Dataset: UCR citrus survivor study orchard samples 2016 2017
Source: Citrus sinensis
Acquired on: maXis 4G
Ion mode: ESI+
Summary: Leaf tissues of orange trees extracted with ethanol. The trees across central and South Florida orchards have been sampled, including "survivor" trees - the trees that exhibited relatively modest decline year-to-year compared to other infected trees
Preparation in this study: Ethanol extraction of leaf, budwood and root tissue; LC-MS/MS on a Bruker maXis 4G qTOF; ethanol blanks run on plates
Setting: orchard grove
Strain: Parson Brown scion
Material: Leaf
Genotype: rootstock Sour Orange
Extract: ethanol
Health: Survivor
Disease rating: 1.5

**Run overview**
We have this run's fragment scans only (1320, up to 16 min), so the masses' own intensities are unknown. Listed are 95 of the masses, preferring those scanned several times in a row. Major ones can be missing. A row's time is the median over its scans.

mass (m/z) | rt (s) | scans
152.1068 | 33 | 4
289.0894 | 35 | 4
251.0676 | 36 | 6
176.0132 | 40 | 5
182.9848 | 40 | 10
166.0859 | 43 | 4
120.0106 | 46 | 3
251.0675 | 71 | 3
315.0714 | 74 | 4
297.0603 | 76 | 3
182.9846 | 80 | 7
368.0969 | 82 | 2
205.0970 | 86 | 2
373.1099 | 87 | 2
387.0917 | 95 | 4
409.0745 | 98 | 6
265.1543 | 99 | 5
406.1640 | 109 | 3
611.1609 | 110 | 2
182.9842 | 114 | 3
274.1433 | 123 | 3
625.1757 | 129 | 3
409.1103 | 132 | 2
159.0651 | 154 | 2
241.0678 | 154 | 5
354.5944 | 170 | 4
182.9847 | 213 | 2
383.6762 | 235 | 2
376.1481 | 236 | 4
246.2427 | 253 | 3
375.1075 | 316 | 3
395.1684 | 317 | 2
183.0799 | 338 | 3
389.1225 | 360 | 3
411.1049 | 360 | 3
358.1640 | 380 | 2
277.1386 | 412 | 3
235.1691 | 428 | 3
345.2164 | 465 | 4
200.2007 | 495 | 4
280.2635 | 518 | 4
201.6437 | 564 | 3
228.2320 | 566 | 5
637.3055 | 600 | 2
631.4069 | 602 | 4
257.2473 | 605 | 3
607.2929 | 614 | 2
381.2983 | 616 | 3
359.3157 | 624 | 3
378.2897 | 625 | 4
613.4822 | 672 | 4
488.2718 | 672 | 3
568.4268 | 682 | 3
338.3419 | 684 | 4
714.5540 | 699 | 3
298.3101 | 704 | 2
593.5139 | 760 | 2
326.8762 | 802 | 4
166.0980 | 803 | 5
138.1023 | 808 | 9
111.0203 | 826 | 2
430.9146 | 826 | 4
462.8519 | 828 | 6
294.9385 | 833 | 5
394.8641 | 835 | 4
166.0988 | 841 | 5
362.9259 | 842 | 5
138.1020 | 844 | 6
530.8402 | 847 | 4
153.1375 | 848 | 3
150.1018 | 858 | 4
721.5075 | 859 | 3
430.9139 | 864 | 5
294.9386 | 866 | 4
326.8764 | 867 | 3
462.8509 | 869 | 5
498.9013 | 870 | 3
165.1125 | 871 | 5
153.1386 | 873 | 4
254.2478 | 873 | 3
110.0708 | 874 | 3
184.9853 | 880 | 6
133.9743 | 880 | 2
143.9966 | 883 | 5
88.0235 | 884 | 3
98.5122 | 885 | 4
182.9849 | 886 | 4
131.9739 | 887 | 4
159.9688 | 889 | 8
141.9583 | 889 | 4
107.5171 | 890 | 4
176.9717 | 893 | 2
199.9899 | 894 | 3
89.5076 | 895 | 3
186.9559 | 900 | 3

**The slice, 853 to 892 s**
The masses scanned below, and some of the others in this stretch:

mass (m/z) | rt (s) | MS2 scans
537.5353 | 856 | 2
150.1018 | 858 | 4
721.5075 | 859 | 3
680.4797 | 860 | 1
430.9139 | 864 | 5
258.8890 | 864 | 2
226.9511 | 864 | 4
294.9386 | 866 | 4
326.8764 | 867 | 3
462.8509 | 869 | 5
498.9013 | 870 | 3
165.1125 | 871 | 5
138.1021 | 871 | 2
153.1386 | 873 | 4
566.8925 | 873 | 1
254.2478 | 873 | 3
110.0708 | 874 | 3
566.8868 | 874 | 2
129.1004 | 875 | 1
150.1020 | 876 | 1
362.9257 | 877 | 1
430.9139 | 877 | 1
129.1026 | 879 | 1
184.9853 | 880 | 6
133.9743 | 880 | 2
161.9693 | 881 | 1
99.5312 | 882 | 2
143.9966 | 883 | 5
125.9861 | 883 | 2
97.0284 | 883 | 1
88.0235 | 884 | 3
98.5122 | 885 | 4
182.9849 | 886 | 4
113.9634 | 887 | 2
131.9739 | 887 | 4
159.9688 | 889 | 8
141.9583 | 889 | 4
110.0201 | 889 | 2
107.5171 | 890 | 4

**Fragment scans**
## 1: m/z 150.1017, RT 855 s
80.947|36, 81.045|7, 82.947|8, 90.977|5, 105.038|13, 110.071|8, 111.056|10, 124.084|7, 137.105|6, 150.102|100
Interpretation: Tentative composition C8H12N3+. A better scan would help confirm this.

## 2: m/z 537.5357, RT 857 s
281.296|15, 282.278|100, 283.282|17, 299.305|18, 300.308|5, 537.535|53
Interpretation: Tentatively N-[2-(hexadecanoylamino)ethyl]hexadecanamide, CCCCCCCCCCCCCCCC(=O)NCCNC(=O)CCCCCCCCCCCCCCC or a related isomer (C34H68N2O2, [M+H]+). Estimated probability 0.68. Likely class: Fatty Acyls.
Annotated peaks:
  281.296 C18H37N2+
  282.278 C18H36NO+
  299.305 C18H39N2O+
  537.535 precursor

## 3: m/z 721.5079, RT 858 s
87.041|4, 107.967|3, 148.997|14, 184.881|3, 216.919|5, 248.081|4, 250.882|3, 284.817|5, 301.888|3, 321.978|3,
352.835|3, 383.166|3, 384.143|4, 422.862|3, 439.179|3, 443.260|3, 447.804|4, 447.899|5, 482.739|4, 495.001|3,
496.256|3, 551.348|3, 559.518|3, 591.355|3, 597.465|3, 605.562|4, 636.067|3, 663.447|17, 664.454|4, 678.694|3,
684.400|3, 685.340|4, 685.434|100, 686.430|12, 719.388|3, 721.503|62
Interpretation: Tentative composition C44H70N2O4P+. Another ion of the same compound would help confirm this. Some main peaks are unassigned, so the spectrum may be mixed.

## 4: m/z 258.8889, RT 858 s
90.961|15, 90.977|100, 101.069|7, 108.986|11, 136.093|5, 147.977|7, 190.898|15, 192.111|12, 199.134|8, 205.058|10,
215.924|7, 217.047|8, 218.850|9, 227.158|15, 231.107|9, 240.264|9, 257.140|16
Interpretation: Reads as salt cluster ion (CH5O4Cl2Na3K+). A better scan would help confirm this. Estimated probability 0.94.

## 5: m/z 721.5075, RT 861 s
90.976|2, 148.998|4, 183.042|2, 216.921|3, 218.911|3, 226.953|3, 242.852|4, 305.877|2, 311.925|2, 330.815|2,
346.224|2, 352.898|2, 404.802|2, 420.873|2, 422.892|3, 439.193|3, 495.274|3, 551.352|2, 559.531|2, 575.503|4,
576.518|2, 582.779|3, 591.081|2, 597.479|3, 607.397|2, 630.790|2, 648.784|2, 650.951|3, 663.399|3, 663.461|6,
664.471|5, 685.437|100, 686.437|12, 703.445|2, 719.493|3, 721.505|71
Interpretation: Tentative composition C44H70N2O4P+. Another ion of the same compound would help confirm this. Some main peaks are unassigned, so the spectrum may be mixed.

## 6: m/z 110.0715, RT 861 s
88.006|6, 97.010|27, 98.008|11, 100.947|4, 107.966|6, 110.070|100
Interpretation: Ion C5H8N3+, likely [M+H]+ of C5H7N3; structure open.

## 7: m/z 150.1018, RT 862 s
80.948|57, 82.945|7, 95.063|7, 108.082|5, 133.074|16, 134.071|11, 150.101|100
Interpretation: Tentative composition C8H12N3+.

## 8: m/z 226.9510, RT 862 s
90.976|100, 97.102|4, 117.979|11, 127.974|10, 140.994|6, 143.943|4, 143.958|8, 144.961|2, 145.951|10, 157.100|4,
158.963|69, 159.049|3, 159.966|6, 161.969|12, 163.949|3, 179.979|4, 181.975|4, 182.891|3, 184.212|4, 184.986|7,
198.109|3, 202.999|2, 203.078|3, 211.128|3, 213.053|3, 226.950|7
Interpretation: Likely salt cluster ion. Estimated probability 0.80.

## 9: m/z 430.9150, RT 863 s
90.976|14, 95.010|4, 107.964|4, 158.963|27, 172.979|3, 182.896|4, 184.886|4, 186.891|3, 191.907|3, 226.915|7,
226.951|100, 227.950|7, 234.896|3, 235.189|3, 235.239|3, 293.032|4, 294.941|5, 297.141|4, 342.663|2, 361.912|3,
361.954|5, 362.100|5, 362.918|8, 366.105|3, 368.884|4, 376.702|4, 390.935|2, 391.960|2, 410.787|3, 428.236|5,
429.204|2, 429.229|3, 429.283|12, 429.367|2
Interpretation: Likely salt cluster ion. Estimated probability 0.80.

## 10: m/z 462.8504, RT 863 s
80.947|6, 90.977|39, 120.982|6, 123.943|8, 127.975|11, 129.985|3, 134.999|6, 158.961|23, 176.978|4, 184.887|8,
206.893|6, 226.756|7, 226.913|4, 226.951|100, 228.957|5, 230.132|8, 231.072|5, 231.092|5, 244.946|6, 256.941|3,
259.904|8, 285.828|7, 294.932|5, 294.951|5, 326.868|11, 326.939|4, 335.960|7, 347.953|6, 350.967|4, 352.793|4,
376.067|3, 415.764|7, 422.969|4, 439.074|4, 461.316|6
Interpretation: Likely inorganic or metal-containing ion. A better scan would help confirm this. Estimated probability 0.66.

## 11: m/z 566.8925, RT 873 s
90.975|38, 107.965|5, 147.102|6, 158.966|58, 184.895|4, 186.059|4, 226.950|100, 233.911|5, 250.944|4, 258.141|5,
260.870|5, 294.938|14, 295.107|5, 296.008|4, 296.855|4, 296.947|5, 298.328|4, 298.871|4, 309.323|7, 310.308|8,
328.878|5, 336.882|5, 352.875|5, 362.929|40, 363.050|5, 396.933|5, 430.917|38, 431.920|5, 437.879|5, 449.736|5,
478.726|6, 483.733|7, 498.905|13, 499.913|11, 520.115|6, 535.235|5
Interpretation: Likely salt cluster ion. Estimated probability 0.80.

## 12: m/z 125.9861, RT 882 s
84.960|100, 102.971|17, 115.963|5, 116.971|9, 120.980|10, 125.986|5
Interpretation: Reads as calcium adduct ion (CaC3H4NO2+). Estimated probability 0.65.

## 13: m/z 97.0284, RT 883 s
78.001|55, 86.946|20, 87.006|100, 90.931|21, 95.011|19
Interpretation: Tentative composition C5H5O2+. A better scan would help confirm this. Some main peaks are unassigned, so the spectrum may be mixed.

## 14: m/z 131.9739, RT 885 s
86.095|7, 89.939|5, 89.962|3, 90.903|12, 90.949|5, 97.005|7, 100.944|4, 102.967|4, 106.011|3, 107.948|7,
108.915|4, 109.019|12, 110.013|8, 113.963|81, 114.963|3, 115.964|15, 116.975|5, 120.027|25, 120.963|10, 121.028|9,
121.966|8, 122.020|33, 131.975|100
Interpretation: Reads as iron adduct ion (FeC2H6NO2+). A better scan would help confirm this. Estimated probability 0.95.

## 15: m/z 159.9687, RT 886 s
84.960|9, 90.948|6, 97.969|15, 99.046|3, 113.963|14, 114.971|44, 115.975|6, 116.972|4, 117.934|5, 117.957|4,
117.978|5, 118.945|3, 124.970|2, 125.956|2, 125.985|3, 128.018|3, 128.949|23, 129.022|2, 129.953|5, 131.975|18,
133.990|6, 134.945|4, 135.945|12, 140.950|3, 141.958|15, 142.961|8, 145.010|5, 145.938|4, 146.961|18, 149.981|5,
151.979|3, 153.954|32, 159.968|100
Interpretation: Likely inorganic or metal-containing ion. Estimated probability 0.80.

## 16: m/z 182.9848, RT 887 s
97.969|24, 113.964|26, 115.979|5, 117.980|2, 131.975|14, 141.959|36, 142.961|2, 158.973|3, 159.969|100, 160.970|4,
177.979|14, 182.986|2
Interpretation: Likely inorganic or metal-containing ion. Estimated probability 0.80.

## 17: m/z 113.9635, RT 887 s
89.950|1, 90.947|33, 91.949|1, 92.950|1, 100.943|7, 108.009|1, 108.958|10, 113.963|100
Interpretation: Likely inorganic or metal-containing ion. Estimated probability 0.80.

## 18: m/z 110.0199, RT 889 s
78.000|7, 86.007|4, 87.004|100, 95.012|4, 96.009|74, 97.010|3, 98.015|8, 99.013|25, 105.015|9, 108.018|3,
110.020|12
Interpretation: Likely inorganic or metal-containing ion. A better scan would help confirm this. Estimated probability 0.80.

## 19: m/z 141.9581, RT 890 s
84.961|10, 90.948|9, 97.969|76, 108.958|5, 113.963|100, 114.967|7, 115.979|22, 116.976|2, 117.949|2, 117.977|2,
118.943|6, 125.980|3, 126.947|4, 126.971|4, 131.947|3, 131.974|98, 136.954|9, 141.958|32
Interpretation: Likely inorganic or metal-containing ion. Estimated probability 0.80.

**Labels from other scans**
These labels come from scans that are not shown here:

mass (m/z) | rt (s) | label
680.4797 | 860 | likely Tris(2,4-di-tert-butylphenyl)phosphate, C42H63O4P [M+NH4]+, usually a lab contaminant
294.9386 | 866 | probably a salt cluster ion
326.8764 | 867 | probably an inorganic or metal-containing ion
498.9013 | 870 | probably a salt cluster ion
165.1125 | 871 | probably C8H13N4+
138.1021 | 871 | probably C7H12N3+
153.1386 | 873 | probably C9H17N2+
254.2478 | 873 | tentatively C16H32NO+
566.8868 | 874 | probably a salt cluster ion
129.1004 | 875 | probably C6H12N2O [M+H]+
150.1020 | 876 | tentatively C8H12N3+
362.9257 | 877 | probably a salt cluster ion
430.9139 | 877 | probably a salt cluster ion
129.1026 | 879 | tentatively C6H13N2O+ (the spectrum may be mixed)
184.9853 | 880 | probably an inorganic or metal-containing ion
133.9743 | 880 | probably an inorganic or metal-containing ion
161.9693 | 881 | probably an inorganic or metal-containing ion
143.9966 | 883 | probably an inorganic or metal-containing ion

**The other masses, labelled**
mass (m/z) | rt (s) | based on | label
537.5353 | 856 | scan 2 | tentatively N-[2-(hexadecanoylamino)ethyl]hexadecanamide or an isomer, C34H68N2O2 [M+H]+, usually a lab contaminant
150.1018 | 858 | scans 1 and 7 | tentatively C8H12N3+
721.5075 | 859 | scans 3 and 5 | tentatively C44H70N2O4P+ (the spectrum may be mixed)
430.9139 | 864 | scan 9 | probably a salt cluster ion
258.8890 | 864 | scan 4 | probably a salt cluster ion
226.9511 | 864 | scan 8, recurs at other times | probably a salt cluster ion (perhaps background, or a peak's tail)
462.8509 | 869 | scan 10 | probably an inorganic or metal-containing ion
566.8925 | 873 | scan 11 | probably a salt cluster ion
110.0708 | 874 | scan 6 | probably C5H7N3 [M+H]+
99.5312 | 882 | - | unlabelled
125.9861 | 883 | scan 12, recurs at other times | probably a calcium adduct ion (perhaps background, or a peak's tail)
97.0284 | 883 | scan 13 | tentatively C5H5O2+ (the spectrum may be mixed)
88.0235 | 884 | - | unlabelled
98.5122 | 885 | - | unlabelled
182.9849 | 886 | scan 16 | probably an inorganic or metal-containing ion
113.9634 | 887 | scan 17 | probably an inorganic or metal-containing ion
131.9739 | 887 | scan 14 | probably an iron adduct ion
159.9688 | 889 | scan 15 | probably an inorganic or metal-containing ion
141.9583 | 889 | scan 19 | probably an inorganic or metal-containing ion
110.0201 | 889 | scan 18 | probably an inorganic or metal-containing ion
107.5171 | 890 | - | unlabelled